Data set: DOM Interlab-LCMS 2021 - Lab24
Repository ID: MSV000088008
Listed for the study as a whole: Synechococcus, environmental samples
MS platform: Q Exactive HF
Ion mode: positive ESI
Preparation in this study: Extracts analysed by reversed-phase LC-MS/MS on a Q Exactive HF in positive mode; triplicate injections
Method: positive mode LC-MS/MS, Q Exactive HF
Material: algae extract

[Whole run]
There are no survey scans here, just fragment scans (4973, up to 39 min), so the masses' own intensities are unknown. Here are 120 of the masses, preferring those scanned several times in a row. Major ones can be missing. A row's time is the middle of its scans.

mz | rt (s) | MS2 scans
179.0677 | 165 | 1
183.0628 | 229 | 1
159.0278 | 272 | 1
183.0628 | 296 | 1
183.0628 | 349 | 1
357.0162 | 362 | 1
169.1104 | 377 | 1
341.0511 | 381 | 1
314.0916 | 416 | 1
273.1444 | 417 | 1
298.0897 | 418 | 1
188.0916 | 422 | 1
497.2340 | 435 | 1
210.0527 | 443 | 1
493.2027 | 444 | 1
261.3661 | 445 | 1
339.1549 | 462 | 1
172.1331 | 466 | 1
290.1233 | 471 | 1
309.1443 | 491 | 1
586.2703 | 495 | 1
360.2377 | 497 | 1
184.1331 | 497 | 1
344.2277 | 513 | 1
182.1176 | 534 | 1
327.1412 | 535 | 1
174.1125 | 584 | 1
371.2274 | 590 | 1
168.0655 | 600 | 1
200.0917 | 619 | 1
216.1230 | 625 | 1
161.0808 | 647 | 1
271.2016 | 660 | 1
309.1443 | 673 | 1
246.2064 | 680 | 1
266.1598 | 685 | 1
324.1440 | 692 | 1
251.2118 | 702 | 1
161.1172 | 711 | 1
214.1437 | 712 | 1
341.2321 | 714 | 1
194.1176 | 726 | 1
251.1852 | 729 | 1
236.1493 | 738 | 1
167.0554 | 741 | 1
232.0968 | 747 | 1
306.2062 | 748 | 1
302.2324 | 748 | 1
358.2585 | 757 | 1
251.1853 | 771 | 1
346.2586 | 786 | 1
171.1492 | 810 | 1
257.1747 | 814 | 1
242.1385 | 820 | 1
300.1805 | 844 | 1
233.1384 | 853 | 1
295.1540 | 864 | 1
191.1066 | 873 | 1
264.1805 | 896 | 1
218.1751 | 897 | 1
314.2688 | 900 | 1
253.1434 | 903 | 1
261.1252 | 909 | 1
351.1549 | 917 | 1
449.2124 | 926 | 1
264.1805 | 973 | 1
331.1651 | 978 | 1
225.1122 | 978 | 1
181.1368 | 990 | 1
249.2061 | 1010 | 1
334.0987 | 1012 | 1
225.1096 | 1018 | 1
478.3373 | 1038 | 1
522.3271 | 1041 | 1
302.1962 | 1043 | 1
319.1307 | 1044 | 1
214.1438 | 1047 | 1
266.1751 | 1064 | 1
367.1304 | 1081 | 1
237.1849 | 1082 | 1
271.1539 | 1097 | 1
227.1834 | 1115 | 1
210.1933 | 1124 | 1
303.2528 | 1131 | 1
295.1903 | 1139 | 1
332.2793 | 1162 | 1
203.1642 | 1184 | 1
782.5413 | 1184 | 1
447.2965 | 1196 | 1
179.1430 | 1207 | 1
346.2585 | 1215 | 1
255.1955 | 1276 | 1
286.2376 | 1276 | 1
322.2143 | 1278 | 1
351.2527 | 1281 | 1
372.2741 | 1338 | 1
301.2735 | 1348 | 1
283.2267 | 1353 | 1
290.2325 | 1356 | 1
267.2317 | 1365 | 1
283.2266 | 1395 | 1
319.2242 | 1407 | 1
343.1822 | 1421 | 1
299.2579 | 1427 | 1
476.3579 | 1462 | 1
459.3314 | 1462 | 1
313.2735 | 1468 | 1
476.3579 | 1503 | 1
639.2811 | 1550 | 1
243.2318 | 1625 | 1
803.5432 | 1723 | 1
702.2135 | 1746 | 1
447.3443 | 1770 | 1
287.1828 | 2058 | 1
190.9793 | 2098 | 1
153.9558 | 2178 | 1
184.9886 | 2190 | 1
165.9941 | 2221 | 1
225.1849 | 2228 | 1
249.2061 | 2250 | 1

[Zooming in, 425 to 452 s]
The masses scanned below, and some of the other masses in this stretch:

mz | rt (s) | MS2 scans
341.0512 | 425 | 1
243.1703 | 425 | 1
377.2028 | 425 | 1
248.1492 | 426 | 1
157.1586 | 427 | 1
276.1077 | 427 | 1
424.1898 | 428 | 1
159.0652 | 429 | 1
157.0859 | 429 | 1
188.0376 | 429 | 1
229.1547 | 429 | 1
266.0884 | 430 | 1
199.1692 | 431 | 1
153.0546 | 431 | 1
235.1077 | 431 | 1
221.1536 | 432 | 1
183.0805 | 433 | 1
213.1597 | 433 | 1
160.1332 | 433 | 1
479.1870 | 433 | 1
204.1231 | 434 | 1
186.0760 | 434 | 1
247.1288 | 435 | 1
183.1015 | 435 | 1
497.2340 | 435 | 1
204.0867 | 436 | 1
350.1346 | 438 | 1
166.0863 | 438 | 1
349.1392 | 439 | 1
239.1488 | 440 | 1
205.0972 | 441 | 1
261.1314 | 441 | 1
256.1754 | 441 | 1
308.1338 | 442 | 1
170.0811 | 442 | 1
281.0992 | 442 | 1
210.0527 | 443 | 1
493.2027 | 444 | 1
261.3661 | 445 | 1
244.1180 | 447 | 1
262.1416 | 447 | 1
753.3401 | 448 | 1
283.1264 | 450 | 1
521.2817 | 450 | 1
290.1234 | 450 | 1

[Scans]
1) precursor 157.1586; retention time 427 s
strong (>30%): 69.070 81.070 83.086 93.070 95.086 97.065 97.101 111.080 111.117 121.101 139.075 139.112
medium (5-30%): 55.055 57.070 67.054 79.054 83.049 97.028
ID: Losses from the precursor: C2H6O to 111.117. C10H21O+; most likely C10H20O as [M+H]+. No structure assigned.

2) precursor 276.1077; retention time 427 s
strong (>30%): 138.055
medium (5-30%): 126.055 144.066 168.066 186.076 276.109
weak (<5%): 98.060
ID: Losses from the precursor: C5H8O4 to 144.066. [M+H-H2O]+ of C11H19NO8, probably N-Acetylmuramic Acid, CC(=O)NC1C(O)OC(CO)C(O)C1OC(C)C(=O)O. Class: Organooxygen compounds.
Possible structures (probability): N-Acetylmuramic Acid, CC(=O)NC1C(O)OC(CO)C(O)C1OC(C)C(=O)O as [M+H-H2O]+ 0.77 | CC(O)=NC1C2OCC(O2)C(O)C1OC(C)C(=O)O as [M+H]+ 0.13 | something else 0.10

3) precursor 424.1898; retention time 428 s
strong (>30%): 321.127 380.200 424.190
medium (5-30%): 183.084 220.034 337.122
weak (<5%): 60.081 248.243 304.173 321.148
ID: The ion is C20H30N3O5S+. Class: Lactams.

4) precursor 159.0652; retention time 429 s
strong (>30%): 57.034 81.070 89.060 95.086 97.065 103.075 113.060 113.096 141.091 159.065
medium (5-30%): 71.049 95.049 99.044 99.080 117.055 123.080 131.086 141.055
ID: Losses from the precursor: H2O to 141.055, C2H2O to 117.055, CH2O2 to 113.060, C2H4O2 to 99.044. C7H11O4+; most likely C7H10O4 as [M+H]+. No structure assigned.

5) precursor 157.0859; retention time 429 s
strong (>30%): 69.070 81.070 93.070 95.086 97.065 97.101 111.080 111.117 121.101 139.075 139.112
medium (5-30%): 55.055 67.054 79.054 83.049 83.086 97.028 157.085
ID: Losses from the precursor: H2O to 139.075, CH2O2 to 111.080, C2H4O2 to 97.065, CH2O2 + H2O to 93.070. C8H13O3+; most likely C8H12O3 as [M+H]+. No structure assigned.

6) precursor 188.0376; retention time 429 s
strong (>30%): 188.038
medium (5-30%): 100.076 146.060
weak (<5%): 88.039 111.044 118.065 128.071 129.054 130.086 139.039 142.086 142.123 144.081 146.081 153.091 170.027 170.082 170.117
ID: Losses from the precursor: H2O to 170.027. Low-mass fragments fit 139.039 C7H7O3+, 129.054 C6H9O3+, 128.071 C6H10NO2+, 100.076 C5H10NO+, 88.039 C3H6NO2+. No confident formula. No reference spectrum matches.

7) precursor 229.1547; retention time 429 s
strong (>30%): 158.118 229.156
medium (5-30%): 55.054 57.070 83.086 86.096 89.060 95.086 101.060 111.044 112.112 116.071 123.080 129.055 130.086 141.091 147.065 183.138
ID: C11H21N2O3+; most likely C11H20N2O3 as [M+H]+. No structure assigned. Class: Carboxylic acids and derivatives.

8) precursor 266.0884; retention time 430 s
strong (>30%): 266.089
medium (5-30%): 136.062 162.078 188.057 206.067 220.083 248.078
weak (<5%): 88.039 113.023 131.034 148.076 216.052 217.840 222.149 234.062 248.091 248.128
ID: C10H12N5O4+; most likely C10H11N5O4 as [M+H]+. No structure assigned. Class: Carboxylic acids and derivatives.

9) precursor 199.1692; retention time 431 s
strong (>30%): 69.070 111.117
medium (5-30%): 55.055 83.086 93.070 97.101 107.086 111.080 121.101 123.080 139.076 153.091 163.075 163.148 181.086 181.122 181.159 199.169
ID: Losses from the precursor: H2O to 181.159, 2 H2O to 163.148. C12H23O2+; most likely C12H22O2 as [M+H]+. No structure assigned.

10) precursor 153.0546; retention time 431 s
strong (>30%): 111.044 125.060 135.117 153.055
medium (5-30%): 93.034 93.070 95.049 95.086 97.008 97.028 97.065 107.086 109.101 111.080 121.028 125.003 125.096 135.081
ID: Losses from the precursor: CO to 125.060, CH4O to 121.028, C2H2O to 111.044, C2H4O2 to 93.034. C8H9O3+; most likely C8H8O3 as [M+H]+. No structure assigned.

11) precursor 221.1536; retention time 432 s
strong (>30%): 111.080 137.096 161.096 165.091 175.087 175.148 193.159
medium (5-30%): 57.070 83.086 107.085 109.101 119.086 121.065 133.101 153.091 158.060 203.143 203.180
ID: Losses from the precursor: CO to 193.159, CH2O2 to 175.148, C4H8 to 165.091, C5H8 to 153.091. C14H21O2+; most likely C14H20O2 as [M+H]+. No structure assigned.
Possible structures for C14H20O2 [M+H]+ (probability): 2,6-Di-tert-butyl-1,4-benzoquinone, CC(C)(C)C1=CC(=O)C=C(C(C)(C)C)C1=O 0.16 | 3,5-Di-tert-butyl-o-benzoquinone, CC(C)(C)C1=CC(=O)C(=O)C(C(C)(C)C)=C1 0.07 | CC(C)(C)C1=CC(=O)C(C(C)(C)C)=CC1=O 0.05 | something else 0.72

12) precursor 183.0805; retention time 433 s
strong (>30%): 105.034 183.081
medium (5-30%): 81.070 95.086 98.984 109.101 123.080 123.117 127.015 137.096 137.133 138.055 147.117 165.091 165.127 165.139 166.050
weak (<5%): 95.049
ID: Losses from the precursor: C6H6 to 105.034. Tentatively Benzophenone, O=C(c1ccccc1)c1ccccc1 or a related isomer (C13H10O, [M+H]+).
Possible structures for C13H10O [M+H]+ (probability): Benzophenone, O=C(c1ccccc1)c1ccccc1 0.31 | something else 0.69

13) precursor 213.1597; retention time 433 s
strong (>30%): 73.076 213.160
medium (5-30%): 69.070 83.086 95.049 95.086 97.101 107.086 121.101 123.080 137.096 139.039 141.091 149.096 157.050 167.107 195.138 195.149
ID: Losses from the precursor: H2O to 195.149. Best ion formula, uncertain: C11H21N2O2+.

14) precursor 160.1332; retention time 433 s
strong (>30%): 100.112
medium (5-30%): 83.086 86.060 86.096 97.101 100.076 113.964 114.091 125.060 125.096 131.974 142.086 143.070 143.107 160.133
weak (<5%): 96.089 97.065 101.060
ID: The ion is C8H18NO2+.

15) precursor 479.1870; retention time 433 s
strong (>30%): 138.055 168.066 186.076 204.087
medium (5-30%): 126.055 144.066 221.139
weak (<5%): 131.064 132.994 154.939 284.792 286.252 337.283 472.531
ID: [M+H-H2O]+ of C19H32N2O13; probably (NAG)(NAM)-None, CC(=O)NC1C(OC2C(CO)OC(O)C(NC(C)=O)C2OC(C)C(=O)O)OC(CO)C(O)C1O or a near isomer. Class: Organooxygen compounds.
Possible structures (probability): (NAG)(NAM)-None, CC(=O)NC1C(OC2C(CO)OC(O)C(NC(C)=O)C2OC(C)C(=O)O)OC(CO)C(O)C1O as [M+H-H2O]+ 0.48 | (NAG)(anNAM)-None, CC(=O)NC1C(OC2C3COC(O3)C(NC(C)=O)C2OC(C)C(=O)O)OC(CO)C(O)C1O as [M+H]+ 0.07 | beta-MurNAc-(1->4)-GlcpNAc, CC(=O)NC1C(O)OC(CO)C(OC2OC(CO)C(O)C(OC(C)C(=O)O)C2NC(C)=O)C1O as [M+H-H2O]+ 0.07 | CC(=O)NC1C(OC(=O)C(C)OC2C(O)C(CO)OC(O)C2NC(C)=O)OC(CO)C(O)C1O as [M+H-H2O]+ 0.03 | something else 0.35

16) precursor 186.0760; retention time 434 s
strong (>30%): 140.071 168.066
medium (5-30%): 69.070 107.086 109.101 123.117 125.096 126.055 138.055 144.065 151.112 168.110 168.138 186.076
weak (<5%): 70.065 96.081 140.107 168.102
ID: The ion is C8H12NO4+.

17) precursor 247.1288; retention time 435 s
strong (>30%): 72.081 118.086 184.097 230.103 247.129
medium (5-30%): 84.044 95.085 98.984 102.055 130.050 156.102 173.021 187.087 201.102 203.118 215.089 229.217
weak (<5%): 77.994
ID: Losses from the precursor: NH3 to 230.103, C5H7NO3 to 118.086. [M+H]+ of C10H18N2O5; best candidate, uncertain: gamma-glutamylvaline, CC(C)C(NC(=O)CCC(N)C(=O)O)C(=O)O. Class: Carboxylic acids and derivatives.
Possible structures for C10H18N2O5 [M+H]+ (probability): gamma-glutamylvaline, CC(C)C(NC(=O)CCC(N)C(=O)O)C(=O)O 0.67 | 2-amino-5-[[(1S)-1-carboxybutyl]amino]-5-oxopentanoic acid, CCCC(NC(=O)CCC(N)C(=O)O)C(=O)O 0.04 | something else 0.29

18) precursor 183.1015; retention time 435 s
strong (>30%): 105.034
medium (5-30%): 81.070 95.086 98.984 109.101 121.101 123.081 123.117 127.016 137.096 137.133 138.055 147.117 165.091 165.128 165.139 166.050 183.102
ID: Losses from the precursor: H2O to 165.091, C2H2O3 to 109.101. C10H15O3+; most likely C10H14O3 as [M+H]+. No structure assigned.

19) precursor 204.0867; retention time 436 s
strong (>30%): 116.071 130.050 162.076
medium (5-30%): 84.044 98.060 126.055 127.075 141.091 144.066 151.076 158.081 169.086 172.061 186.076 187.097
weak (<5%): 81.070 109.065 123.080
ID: The ion is C8H14NO5+. Class: Carboxylic acids and derivatives.

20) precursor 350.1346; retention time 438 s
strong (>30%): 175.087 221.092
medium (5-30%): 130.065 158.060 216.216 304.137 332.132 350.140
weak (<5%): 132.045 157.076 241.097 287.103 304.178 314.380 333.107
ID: C16H20N3O6+; most likely C16H19N3O6 as [M+H]+. No structure assigned. Class: Carboxylic acids and derivatives.
Possible structures for C16H19N3O6 [M+H]+ (probability): NC(CCC(=O)NC(CC1C(O)=Nc2ccccc21)C(=O)O)C(=O)O (in silico) 0.12 | NC(CCC(=O)NC(Cc1c[nH]c2ccc(O)cc12)C(=O)O)C(=O)O 0.04 | something else 0.84

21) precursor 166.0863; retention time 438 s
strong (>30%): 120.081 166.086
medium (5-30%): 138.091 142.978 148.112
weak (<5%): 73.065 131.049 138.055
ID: The ion is C9H12NO2+. Class: Carboxylic acids and derivatives.

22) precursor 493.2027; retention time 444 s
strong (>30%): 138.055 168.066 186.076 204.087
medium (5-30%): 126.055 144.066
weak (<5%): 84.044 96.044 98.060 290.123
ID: The ion is C20H33N2O12+. Class: Organooxygen compounds.

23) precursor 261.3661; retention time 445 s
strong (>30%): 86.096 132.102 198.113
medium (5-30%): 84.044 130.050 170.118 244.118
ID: No confident formula. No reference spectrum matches.

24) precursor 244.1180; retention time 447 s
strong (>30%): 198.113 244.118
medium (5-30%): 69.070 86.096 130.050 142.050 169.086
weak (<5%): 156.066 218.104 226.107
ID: The ion is C11H18NO5+. Class: Carboxylic acids and derivatives.

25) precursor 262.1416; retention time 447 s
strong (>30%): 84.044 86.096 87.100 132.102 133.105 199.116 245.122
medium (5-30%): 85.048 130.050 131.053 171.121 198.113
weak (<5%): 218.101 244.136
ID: Low-mass fragments fit 132.102 C6H14NO2+, 130.050 C5H8NO3+, 86.096 C5H12N+, 84.044 C4H6NO+. Possible markers: 86.096 (leucine or isoleucine immonium), 84.044 (glutamate or glutamine fragment). No confident formula. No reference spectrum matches.

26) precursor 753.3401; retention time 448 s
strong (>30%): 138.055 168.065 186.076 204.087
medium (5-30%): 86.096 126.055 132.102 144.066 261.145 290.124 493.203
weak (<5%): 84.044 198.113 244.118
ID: Low-mass fragments fit 168.065 C8H10NO3+, 144.066 C6H10NO3+, 138.055 C7H8NO2+, 132.102 C6H14NO2+, 126.055 C6H8NO2+. No confident formula. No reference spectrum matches.

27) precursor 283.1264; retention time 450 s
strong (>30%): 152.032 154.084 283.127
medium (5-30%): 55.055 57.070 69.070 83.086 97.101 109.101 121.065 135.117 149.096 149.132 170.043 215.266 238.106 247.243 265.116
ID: Losses from the precursor: H2O to 265.116, CH3NO to 238.106, C5H7NO3 to 154.084. Tentatively gamma-Glutamylleucine, CC(C)CC(NC(=O)CCC(N)C(=O)O)C(=O)O or a related isomer (C11H20N2O5, [M+Na]+). Class: Carboxylic acids and derivatives.

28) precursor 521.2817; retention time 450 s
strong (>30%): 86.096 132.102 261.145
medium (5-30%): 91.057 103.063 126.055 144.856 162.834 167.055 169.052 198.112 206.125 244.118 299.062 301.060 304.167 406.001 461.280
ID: Appears at about the same time as scan 27, and the two masses fit one molecule, C11H20N2O5, as [M+Na]+ there and [2M+H]+ here. So this ion is probably C22H41N4O10+.

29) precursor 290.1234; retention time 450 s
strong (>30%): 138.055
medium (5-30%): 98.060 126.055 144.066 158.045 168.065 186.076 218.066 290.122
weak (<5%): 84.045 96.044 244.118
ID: The ion is C12H20NO7+. Class: Organooxygen compounds.
Possible structures for C12H19NO7 [M+H]+ (probability): C=C(C)C(=O)OC1OC(CO)C(O)C(O)C1NC(C)=O 0.13 | CC(=O)N(C(=O)C1CC1)C1C(O)OC(CO)C(O)C1O (in silico) 0.04 | C=C(C)C(=O)OCC1OC(O)C(NC(C)=O)C(O)C1O 0.03 | something else 0.80

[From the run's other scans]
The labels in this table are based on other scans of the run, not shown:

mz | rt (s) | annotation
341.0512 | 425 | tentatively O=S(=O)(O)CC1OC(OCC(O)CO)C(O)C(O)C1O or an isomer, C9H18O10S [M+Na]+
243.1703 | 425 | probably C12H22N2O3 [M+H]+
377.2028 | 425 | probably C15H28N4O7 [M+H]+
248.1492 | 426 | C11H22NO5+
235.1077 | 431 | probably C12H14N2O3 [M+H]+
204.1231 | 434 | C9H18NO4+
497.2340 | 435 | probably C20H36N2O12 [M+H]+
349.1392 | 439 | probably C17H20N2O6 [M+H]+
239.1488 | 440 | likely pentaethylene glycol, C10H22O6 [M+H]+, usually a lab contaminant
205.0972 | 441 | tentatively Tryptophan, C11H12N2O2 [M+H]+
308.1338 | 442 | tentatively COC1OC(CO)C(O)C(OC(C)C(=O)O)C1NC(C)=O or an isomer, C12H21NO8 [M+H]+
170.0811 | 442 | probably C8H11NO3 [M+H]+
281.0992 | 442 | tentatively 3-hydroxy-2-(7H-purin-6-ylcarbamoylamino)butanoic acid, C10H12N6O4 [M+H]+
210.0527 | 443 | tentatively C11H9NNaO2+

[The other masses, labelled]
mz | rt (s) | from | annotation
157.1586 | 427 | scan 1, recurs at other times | probably C10H20O [M+H]+ (perhaps background, or a peak's tail)
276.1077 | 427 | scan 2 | likely N-Acetylmuramic Acid, C11H19NO8 [M+H-H2O]+
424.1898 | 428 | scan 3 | C20H30N3O5S+
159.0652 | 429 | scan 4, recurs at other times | probably C7H10O4 [M+H]+ (perhaps background, or a peak's tail)
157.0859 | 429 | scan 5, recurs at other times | probably C8H12O3 [M+H]+ (perhaps background, or a peak's tail)
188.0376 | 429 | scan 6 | not assigned
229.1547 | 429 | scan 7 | probably C11H20N2O3 [M+H]+
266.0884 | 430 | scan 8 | probably C10H11N5O4 [M+H]+
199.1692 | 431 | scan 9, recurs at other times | probably C12H22O2 [M+H]+ (perhaps background, or a peak's tail)
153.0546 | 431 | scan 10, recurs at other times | probably C8H8O3 [M+H]+ (perhaps background, or a peak's tail)
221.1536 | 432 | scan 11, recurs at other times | probably C14H20O2 [M+H]+ (perhaps background, or a peak's tail)
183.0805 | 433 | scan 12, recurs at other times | tentatively Benzophenone or an isomer, C13H10O [M+H]+, usually a lab contaminant (perhaps background, or a peak's tail)
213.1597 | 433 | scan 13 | tentatively C11H21N2O2+
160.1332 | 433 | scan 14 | C8H18NO2+
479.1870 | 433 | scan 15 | likely (NAG)(NAM)-None or an isomer, C19H32N2O13 [M+H-H2O]+
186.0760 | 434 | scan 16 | C8H12NO4+
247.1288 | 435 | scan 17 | tentatively gamma-glutamylvaline, C10H18N2O5 [M+H]+
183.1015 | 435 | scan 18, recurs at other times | probably C10H14O3 [M+H]+ (perhaps background, or a peak's tail)
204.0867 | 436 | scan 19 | C8H14NO5+
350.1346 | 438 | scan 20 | probably C16H19N3O6 [M+H]+
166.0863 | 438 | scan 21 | C9H12NO2+
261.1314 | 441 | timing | probably [M+Na]+ of the molecule that gives 239.1488 (likely pentaethylene glycol), usually a lab contaminant
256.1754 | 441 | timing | probably [M+NH4]+ of the molecule that gives 239.1488 (likely pentaethylene glycol), usually a lab contaminant
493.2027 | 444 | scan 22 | C20H33N2O12+
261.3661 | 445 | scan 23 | not assigned
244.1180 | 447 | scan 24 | C11H18NO5+
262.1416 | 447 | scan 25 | not assigned
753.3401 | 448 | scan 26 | not assigned
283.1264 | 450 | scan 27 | tentatively gamma-Glutamylleucine or an isomer, C11H20N2O5 [M+Na]+
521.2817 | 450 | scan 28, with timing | probably [2M+H]+ of the molecule that gives 283.1264 (tentatively gamma-Glutamylleucine or an isomer)
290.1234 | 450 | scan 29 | C12H20NO7+

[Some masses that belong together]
- At 440 s, 3 masses probably come from one molecule, likely pentaethylene glycol (C10H22O6), usually a lab contaminant: 239.1488 [M+H]+, 261.1314 [M+Na]+ and 256.1754 [M+NH4]+.
- At 450 s, 2 masses probably come from one molecule, tentatively gamma-Glutamylleucine or an isomer (C11H20N2O5): 283.1264 [M+Na]+ and 521.2817 [2M+H]+.